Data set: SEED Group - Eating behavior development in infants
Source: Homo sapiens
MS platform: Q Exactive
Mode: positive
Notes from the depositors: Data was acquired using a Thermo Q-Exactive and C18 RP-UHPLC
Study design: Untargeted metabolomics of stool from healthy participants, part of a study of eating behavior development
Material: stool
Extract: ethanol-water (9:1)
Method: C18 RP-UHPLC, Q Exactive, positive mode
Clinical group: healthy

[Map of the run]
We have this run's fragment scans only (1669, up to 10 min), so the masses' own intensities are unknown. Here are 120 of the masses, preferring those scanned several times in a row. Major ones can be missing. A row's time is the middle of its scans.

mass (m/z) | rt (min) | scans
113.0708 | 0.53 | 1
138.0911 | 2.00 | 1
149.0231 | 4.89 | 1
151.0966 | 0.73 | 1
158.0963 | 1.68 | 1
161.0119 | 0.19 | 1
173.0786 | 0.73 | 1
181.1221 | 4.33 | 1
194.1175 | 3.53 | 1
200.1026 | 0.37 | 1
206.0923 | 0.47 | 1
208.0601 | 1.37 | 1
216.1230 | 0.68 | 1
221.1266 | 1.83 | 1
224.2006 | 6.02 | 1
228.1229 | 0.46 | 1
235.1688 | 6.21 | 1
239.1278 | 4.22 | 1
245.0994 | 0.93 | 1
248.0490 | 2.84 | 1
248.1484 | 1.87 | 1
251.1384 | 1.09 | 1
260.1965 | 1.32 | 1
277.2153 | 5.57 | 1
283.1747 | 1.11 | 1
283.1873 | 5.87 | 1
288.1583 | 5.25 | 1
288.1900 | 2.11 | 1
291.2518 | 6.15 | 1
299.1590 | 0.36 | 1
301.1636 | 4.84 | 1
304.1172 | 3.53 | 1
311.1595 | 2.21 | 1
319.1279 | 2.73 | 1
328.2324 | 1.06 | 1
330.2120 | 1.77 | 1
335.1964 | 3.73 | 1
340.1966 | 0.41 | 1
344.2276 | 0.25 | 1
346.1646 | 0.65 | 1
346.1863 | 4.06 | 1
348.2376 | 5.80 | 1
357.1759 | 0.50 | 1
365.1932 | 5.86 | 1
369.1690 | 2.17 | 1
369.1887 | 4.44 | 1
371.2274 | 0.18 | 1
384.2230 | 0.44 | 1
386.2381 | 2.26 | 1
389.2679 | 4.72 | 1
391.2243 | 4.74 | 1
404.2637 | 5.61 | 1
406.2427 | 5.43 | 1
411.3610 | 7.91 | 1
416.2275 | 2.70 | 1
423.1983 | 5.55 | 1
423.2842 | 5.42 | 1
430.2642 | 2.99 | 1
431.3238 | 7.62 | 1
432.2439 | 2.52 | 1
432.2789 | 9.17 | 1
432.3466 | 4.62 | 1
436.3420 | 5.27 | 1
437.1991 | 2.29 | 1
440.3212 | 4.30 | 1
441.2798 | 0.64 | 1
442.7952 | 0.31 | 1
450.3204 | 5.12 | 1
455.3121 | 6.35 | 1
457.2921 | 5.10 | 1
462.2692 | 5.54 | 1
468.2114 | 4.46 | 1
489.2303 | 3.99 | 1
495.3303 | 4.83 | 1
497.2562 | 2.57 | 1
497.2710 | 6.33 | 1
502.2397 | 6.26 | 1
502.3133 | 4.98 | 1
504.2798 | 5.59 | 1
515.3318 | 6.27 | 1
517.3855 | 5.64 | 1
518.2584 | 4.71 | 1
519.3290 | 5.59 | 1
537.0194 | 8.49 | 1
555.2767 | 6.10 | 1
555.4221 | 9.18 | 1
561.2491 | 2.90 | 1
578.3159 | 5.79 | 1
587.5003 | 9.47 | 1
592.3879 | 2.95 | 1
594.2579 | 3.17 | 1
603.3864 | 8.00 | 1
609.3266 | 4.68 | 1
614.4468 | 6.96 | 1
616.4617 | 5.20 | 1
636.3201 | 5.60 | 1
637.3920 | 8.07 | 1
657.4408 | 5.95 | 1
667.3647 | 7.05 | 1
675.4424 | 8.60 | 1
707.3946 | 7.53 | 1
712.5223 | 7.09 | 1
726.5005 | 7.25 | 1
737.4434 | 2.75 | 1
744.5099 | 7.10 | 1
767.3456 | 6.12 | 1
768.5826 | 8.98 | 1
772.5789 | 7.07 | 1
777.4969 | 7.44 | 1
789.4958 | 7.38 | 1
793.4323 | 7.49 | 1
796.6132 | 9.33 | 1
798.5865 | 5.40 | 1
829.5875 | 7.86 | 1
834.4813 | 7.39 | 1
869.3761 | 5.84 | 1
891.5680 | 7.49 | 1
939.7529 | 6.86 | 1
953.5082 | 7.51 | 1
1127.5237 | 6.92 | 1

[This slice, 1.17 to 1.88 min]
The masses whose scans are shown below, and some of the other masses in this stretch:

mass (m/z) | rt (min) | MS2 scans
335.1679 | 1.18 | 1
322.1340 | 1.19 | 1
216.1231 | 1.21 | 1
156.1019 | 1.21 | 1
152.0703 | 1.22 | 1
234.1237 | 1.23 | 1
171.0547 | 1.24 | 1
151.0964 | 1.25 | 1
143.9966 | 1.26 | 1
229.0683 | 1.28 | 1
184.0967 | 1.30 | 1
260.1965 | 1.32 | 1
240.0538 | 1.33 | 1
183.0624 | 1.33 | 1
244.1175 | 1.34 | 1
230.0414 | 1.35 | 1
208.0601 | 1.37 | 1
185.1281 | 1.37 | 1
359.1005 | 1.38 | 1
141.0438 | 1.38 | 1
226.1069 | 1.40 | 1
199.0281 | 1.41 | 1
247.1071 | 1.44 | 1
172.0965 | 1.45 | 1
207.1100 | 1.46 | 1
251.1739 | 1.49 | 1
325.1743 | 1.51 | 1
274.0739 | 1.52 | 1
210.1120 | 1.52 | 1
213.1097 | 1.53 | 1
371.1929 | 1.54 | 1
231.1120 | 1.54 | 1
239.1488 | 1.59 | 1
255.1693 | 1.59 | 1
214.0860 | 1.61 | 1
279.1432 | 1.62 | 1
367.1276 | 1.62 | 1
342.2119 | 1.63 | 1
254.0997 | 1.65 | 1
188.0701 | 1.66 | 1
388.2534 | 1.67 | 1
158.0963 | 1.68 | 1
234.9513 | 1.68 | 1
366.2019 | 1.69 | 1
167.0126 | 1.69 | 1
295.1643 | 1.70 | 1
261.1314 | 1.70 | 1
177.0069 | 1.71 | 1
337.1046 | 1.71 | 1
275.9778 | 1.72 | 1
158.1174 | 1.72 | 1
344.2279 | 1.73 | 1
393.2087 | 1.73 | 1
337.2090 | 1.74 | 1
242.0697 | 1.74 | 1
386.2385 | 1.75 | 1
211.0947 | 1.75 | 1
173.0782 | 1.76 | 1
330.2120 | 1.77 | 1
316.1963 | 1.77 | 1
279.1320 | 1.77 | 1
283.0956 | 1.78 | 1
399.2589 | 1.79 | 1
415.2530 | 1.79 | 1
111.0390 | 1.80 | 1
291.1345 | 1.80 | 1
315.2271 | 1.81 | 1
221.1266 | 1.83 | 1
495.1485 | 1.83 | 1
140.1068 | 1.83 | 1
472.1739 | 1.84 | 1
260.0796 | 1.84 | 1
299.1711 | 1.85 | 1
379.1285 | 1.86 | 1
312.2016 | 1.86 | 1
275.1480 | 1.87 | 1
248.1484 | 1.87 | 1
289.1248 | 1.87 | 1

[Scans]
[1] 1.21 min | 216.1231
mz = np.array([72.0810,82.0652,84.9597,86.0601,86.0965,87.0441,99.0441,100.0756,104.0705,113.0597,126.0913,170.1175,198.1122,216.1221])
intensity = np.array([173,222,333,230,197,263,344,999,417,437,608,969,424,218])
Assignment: Fragments: 170.1175 C9H16NO2+, 126.0913 C7H12NO+, 113.0597 C6H9O2+, 100.0756 C5H10NO+. Ion C10H18NO4+, likely [M+H]+ of C10H17NO4; structure open. Estimated probability 0.92.
Chance of each structure for C10H17NO4 [M+H]+: 3-methyl-2-(4-oxopentanoylamino)butanoic acid, CC(=O)CCC(=O)NC(C(=O)O)C(C)C (10%); CC(=O)CCCC(=O)NCCCC(=O)O (in silico) (5%); Fuscoatramide, CC(=CC(=O)NCCCC(=O)O)CCO (4%); not listed (81%)

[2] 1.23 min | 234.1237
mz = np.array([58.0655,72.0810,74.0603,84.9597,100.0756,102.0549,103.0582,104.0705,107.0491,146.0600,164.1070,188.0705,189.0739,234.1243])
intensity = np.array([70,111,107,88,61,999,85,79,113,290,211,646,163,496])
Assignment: Tentative composition C12H16N3O2+. Estimated probability 0.68.

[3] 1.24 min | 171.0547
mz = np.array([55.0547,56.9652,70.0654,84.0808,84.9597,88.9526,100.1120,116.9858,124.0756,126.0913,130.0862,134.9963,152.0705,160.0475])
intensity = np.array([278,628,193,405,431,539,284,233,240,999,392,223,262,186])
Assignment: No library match. Formula: undetermined. By mass alone: 55.0547 C4H7+.

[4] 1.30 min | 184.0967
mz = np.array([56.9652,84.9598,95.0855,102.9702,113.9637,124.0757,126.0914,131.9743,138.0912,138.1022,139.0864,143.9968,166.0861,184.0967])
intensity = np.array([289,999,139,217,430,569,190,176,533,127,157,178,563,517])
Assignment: Fragments: 166.0861 C9H12NO2+, 138.0912 C8H12NO+, 126.0914 C7H12NO+, 124.0757 C7H10NO+. Ion C9H14NO3+, likely [M+H]+ of C9H13NO3; structure open.

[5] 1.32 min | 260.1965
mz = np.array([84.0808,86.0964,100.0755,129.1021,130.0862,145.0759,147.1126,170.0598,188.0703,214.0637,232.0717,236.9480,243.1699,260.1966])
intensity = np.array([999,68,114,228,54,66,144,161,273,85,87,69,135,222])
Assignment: Peaks explained: 147.1126 C6H15N2O2+, 129.1021 C6H13N2O+, 84.0808 C5H10N+. Formula C12H25N3O3, ion [M+H]+. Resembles H-Lys-Leu-OH (CC(C)CC(NC(=O)C(N)CCCCN)C(=O)O) but not peak for peak; possibly an isomer. Ambiguous: Lysyl-Isoleucine (CCC(C)C(NC(=O)C(N)CCCCN)C(=O)O) fits too. Class: Organic acids and derivatives / Carboxylic acids and derivatives.

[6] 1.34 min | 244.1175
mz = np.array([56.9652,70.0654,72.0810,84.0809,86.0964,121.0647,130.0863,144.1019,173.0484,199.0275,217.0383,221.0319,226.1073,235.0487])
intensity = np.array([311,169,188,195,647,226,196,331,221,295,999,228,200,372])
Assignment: Peaks explained: 144.1019 C7H14NO2+, 86.0964 C5H12N+. Tentative composition C11H18NO5+.

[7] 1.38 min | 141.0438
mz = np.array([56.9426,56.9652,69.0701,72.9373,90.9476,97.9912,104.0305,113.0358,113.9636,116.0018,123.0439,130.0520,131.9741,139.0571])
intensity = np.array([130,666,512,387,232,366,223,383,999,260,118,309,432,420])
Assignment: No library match. Formula: undetermined.

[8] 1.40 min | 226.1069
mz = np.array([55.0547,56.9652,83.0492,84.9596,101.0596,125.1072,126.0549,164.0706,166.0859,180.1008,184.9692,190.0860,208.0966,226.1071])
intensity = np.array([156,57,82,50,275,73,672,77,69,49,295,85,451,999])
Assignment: Peaks explained: 208.0966 C11H14NO3+, 126.0549 C6H8NO2+, 101.0596 C5H9O2+, 55.0547 C4H7+. Ion C11H16NO4+, likely [M+H]+ of C11H15NO4; structure open. Estimated probability 0.92.
Chance of each structure for C11H15NO4 [M+H]+: 5-(3-hydroxy-2-methyl-4-oxo-1-pyridinyl)pentanoic acid, Cc1c(O)c(=O)ccn1CCCCC(=O)O (8%); 4-(3,4-dimethyl-2,5-dioxopyrrol-1-yl)pentanoic acid, CC1=C(C)C(=O)N(C(C)CCC(=O)O)C1=O (4%); not listed (88%)

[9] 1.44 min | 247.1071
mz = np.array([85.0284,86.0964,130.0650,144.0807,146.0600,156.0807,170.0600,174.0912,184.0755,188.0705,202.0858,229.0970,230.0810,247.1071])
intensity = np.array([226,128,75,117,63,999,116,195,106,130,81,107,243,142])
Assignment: Fragments: 230.0810 C13H12NO3+, 188.0705 C11H10NO2+, 174.0912 C11H12NO+, 156.0807 C11H10N+, 144.0807 C10H10N+, 85.0284 C4H5O2+. Ion C13H15N2O3+, likely [M+H]+ of C13H14N2O3; structure open. Estimated probability 0.93.
Chance of each structure for C13H14N2O3 [M+H]+: O=C(O)C1Cc2c([nH]c3ccccc23)C(CO)N1 (43%); 2-amino-5-(1H-indol-3-yl)-4-oxopentanoic acid, NC(CC(=O)Cc1c[nH]c2ccccc12)C(=O)O (4%); not listed (53%)

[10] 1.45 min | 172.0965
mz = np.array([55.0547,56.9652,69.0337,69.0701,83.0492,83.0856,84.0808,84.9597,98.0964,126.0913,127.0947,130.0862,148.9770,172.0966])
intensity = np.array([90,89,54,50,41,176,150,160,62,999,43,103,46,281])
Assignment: Peaks explained: 130.0862 C6H12NO2+, 126.0913 C7H12NO+, 84.0808 C5H10N+, 83.0856 C6H11+. Ion C8H14NO3+, likely [M+H]+ of C8H13NO3; structure open. Estimated probability 0.93.

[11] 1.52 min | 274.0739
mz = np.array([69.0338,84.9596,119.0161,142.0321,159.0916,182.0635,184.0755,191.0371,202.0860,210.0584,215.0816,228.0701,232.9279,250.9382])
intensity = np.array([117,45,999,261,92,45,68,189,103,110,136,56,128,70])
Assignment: Peaks explained: 142.0321 C6H8NOS+, 119.0161 C4H7O2S+. Tentative composition C11H16NO5S+. Estimated probability 0.83.

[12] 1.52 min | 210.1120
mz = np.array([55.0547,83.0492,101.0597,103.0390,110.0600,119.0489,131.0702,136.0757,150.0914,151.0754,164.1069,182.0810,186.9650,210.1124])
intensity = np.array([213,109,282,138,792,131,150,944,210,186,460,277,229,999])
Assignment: Assigned ions: 182.0810 C9H12NO3+, 164.1069 C10H14NO+, 136.0757 C8H10NO+, 110.0600 C6H8NO+, 101.0597 C5H9O2+, 55.0547 C4H7+. Ion C11H16NO3+, likely [M+H]+ of C11H15NO3; structure open. Estimated probability 1.00.

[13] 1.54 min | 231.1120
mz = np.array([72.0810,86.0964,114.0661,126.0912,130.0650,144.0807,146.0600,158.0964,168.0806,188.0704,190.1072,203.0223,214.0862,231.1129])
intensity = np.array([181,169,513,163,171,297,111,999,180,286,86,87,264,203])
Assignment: Fragments: 214.0862 C13H12NO2+, 188.0704 C11H10NO2+, 168.0806 C12H10N+, 158.0964 C11H12N+, 144.0807 C10H10N+, 72.0810 C4H10N+. Likely Tetrahydroharman-3-carboxylic acid, CC1NC(C(=O)O)Cc2c1[nH]c1ccccc21 (C13H14N2O2, [M+H]+). Estimated probability 0.76. Class: Harmala alkaloids.
Chance of each structure for C13H14N2O2 [M+H]+: Tetrahydroharman-3-carboxylic acid, CC1NC(C(=O)O)Cc2c1[nH]c1ccccc21 (76%); CC1c2c([nH]c3ccccc23)CNC1C(=O)O (3%); not listed (21%)

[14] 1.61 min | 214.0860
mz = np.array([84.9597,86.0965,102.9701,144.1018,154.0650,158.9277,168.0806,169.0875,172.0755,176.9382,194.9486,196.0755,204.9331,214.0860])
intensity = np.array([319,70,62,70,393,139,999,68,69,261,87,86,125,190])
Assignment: Elutes with scan 13, and the two masses fit one molecule, C13H14N2O2, as [M+H]+ there and [M+H-NH3]+ here. That would make the ion C13H12NO2+.

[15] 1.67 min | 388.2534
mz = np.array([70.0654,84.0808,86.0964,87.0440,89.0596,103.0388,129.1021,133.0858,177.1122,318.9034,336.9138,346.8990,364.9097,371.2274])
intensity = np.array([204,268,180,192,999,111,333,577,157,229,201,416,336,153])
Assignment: Tentative composition C16H38NO9+. Estimated probability 0.75.

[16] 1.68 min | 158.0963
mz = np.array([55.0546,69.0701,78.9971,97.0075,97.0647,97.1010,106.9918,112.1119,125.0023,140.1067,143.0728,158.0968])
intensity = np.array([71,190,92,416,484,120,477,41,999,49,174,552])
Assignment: Tentative composition C11H12N+. A better scan would help confirm this. Much of the strong signal is not assigned to this ion.

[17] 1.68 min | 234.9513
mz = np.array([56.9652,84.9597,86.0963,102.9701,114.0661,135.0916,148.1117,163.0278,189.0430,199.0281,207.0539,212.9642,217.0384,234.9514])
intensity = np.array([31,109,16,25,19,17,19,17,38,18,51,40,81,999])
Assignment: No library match. Formula: undetermined.

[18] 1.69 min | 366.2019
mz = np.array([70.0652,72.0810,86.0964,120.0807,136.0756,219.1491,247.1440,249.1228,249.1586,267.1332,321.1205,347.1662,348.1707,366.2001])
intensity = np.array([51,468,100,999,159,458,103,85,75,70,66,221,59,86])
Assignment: Fragments: 219.1491 C13H19N2O+, 120.0807 C8H10N+, 72.0810 C4H10N+. Tentatively Thr-Phe-Val, CC(C)C(NC(=O)C(Cc1ccccc1)NC(=O)C(N)C(C)O)C(=O)O or a related isomer (C18H27N3O5, [M+H]+). Estimated probability 0.51.

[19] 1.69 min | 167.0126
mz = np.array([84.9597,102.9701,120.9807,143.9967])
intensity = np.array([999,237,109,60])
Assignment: Likely inorganic or metal-containing ion. Estimated probability 0.80.

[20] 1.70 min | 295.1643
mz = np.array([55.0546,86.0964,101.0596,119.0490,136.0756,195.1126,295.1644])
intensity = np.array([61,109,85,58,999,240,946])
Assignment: Fragment formulas: 195.1126 C10H15N2O2+, 136.0756 C8H10NO+, 86.0964 C5H12N+. Ion C15H23N2O4+, likely [M+H]+ of C15H22N2O4; structure open. Estimated probability 0.99. Class: Carboxylic acids and derivatives.
Chance of each structure for C15H22N2O4 [M+H]+: H-Tyr-Ile-OH, CCC(C)C(NC(=O)C(N)Cc1ccc(O)cc1)C(=O)O (15%); H-Tyr-Leu-OH, CC(C)CC(NC(=O)C(N)Cc1ccc(O)cc1)C(=O)O (9%); not listed (76%)

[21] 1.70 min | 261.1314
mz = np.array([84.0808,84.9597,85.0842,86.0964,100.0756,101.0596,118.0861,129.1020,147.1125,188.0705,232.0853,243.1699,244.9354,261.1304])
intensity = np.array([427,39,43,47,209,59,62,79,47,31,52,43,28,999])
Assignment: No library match. Formula: undetermined. By mass alone: 118.0861 C5H12NO2+, 86.0964 C5H12N+, 84.0808 C5H10N+. Possible markers: 84.0808 (lysine or pipecolate immonium).

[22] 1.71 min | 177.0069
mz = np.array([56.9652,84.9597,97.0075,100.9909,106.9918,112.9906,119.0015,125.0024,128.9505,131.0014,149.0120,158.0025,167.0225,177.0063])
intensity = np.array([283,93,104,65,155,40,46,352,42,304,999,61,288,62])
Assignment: Probably not a sample metabolite as such: calcium adduct ion, CaC5H8NO2Na+. Estimated probability 0.93.

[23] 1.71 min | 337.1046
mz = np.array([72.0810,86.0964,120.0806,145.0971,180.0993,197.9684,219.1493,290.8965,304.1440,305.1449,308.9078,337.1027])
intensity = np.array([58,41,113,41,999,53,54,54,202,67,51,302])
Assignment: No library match. Formula: undetermined. By mass alone: 120.0806 C8H10N+, 72.0810 C4H10N+.

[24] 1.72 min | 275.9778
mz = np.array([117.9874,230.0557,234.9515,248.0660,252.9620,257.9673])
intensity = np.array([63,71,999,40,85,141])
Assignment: Likely inorganic or metal-containing ion. Estimated probability 0.80.

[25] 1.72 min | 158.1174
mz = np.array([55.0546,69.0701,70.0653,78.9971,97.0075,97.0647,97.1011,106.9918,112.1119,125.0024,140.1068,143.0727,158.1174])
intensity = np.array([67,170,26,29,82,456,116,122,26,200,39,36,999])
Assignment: The ion is C8H16NO2+. A better scan would help confirm this. Estimated probability 0.98.

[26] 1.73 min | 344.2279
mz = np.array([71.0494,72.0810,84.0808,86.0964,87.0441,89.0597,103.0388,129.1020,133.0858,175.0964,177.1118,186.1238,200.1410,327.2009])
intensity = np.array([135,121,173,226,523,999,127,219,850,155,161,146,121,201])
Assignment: Fragment formulas: 327.2009 C14H31O8+, 177.1118 C8H17O4+, 175.0964 C8H15O4+, 89.0597 C4H9O2+, 87.0441 C4H7O2+, 71.0494 C4H7O+. The ion is C14H34NO8+. Estimated probability 0.94.

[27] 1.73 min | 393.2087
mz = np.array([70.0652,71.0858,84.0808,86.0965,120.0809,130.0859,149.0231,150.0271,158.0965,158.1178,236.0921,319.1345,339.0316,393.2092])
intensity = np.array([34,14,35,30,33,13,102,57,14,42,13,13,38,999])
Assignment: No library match. Formula: undetermined. By mass alone: 158.1178 C8H16NO2+, 120.0809 C8H10N+, 86.0965 C5H12N+, 84.0808 C5H10N+, 70.0652 C4H8N+. Possible markers: 120.0809 (phenylalanine immonium), 86.0965 (leucine or isoleucine immonium), 84.0808 (lysine or pipecolate immonium).

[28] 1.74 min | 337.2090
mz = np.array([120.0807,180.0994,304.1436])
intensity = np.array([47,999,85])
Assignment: Peaks explained: 180.0994 C8H15NNaO2+, 120.0807 C8H10N+. Tentative composition C16H30N2NaO4+. Estimated probability 0.60.

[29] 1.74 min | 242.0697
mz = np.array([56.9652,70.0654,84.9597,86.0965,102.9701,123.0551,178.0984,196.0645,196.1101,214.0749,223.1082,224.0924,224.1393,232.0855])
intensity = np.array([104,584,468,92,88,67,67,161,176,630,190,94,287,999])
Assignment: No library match. Formula: undetermined. Mass differences fit CO to 214.0749, CH2O2 to 196.0645. By mass alone: 86.0965 C5H12N+, 70.0654 C4H8N+. Possible markers: 70.0654 (proline immonium).

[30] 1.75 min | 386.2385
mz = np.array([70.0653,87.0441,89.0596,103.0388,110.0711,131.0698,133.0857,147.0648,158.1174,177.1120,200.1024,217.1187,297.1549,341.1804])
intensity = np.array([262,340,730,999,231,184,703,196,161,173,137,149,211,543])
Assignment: Fragments: 341.1804 C14H29O9+, 103.0388 C4H7O3+, 89.0596 C4H9O2+. The ion is C16H36NO9+. Estimated probability 0.98.

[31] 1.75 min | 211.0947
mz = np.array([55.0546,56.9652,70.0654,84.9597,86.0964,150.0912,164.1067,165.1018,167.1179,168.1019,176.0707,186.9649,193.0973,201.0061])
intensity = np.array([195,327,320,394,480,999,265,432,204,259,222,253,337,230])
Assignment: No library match. Formula: undetermined. By mass alone: 70.0654 C4H8N+, 55.0546 C4H7+. Possible markers: 70.0654 (proline immonium).

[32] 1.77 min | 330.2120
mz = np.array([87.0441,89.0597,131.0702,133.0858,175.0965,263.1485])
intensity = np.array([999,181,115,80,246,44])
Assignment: The ion is C13H32NO8+. This ion alone may not settle the call. Estimated probability 0.91.

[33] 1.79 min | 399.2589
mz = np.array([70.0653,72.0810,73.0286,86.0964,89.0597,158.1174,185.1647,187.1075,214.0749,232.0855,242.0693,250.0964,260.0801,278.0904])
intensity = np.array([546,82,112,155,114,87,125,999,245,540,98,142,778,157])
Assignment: Fragment formulas: 187.1075 C8H15N2O3+, 185.1647 C10H21N2O+, 86.0964 C5H12N+, 70.0653 C4H8N+. Ion C19H35N4O5+, likely [M+H]+ of C19H34N4O5; structure open. Estimated probability 0.70.
Chance of each structure for C19H34N4O5 [M+H]+: CC(C)CC(N)C(=O)NC(C(=O)N1CCCC1C(=O)NC(C)C(=O)O)C(C)C (in silico) (4%); CCC(C)C(NC(=O)C(N)C(C)C)C(=O)N1CCCC1C(=O)NC(C)C(=O)O (in silico) (3%); CCC(C)C(N)C(=O)NC(C(=O)N1CCCC1C(=O)NC(C)C(=O)O)C(C)C (in silico) (3%); not listed (90%)

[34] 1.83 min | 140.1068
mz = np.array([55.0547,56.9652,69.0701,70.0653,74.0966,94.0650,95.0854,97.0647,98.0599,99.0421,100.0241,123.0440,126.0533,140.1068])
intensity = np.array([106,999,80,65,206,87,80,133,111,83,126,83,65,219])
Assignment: Fragments: 98.0599 C5H8NO+, 97.0647 C6H9O+, 74.0966 C4H12N+. The ion is C8H14NO+.

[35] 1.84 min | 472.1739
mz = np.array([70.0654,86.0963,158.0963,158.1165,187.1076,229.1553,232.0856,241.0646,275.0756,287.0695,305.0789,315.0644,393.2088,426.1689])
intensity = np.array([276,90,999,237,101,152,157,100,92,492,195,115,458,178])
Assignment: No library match. Formula: undetermined. Mass differences fit CH2O2 to 426.1689. By mass alone: 158.0963 C11H12N+, 86.0963 C5H12N+, 70.0654 C4H8N+. Possible markers: 70.0654 (proline immonium).

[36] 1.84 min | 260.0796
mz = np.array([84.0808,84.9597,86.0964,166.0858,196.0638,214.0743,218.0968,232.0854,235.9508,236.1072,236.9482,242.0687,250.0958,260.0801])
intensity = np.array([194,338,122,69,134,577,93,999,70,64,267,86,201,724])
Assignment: Probably not a sample metabolite as such: calcium adduct ion, CaC9H18NO5+. Estimated probability 0.53.

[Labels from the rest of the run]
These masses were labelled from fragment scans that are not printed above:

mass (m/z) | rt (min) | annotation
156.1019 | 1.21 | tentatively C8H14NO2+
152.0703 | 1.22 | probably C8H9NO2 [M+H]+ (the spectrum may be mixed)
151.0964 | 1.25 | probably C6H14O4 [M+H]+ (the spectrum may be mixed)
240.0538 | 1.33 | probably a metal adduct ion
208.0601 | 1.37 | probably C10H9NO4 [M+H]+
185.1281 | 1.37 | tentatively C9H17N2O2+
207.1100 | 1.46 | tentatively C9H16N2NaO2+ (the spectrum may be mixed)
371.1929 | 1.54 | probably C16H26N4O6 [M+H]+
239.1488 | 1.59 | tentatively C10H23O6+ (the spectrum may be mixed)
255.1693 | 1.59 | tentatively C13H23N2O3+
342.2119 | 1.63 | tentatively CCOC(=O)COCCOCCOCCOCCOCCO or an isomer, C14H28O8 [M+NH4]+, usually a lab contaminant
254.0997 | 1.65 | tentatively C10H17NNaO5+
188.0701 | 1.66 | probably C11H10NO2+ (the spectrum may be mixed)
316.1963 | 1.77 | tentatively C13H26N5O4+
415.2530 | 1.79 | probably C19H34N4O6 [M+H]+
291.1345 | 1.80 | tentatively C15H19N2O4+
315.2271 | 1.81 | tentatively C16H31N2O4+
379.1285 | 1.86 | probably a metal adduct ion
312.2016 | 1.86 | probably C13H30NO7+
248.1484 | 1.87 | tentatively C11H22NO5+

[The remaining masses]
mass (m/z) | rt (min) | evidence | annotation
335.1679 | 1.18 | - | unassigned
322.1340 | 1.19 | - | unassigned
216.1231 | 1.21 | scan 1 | probably C10H17NO4 [M+H]+
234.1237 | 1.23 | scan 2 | tentatively C12H16N3O2+
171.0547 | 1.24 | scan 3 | unassigned
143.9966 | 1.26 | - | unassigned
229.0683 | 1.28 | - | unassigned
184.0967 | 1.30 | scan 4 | probably C9H13NO3 [M+H]+
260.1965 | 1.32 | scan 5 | tentatively H-Lys-Leu-OH or an isomer, C12H25N3O3 [M+H]+
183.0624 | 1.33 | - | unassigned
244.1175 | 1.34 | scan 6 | tentatively C11H18NO5+
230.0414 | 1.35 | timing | probably [M+Na]+ of the molecule that gives 208.0601 (C10H9NO4)
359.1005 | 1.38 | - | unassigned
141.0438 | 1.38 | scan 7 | unassigned
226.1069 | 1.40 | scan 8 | probably C11H15NO4 [M+H]+
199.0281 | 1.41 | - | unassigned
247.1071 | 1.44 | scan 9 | probably C13H14N2O3 [M+H]+
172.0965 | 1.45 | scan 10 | probably C8H13NO3 [M+H]+
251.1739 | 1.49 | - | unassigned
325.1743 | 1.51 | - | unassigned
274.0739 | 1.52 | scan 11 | tentatively C11H16NO5S+
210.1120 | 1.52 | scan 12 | probably C11H15NO3 [M+H]+
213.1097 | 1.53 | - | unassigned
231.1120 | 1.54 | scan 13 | likely Tetrahydroharman-3-carboxylic acid, C13H14N2O2 [M+H]+
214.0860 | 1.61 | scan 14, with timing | probably [M+H-NH3]+ of the molecule that gives 231.1120 (likely Tetrahydroharman-3-carboxylic acid)
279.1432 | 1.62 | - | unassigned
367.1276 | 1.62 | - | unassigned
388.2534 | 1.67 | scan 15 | tentatively C16H38NO9+
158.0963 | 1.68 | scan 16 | tentatively C11H12N+ (the spectrum may be mixed)
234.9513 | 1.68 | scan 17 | unassigned
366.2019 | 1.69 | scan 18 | tentatively Thr-Phe-Val or an isomer, C18H27N3O5 [M+H]+
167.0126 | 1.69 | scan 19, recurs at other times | probably an inorganic or metal-containing ion (perhaps background, or a peak's tail)
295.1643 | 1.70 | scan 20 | probably C15H22N2O4 [M+H]+
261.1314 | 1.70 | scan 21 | unassigned
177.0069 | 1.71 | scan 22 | probably a calcium adduct ion
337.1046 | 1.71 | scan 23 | unassigned
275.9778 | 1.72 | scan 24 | probably an inorganic or metal-containing ion
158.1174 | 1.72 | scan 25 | probably C8H16NO2+
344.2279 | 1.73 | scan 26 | C14H34NO8+
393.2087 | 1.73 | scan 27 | unassigned
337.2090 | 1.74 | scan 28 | tentatively C16H30N2NaO4+
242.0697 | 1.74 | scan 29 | unassigned
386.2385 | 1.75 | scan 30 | C16H36NO9+
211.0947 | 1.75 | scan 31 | unassigned
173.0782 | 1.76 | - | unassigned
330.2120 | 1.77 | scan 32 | probably C13H32NO8+
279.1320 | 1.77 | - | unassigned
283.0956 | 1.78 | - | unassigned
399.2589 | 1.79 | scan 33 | probably C19H34N4O5 [M+H]+
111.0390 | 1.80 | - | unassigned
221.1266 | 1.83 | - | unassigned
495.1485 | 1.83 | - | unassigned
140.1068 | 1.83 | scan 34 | probably C8H14NO+
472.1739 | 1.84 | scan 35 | unassigned
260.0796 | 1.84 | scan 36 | probably a calcium adduct ion
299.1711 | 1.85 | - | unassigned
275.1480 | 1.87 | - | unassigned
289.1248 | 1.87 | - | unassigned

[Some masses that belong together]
- At 1.37 min, 2 masses probably come from one molecule, C10H9NO4: 208.0601 [M+H]+ and 230.0414 [M+Na]+.
- At 1.54 min, 2 masses probably come from one molecule, likely Tetrahydroharman-3-carboxylic acid (C13H14N2O2): 231.1120 [M+H]+ and 214.0860 [M+H-NH3]+.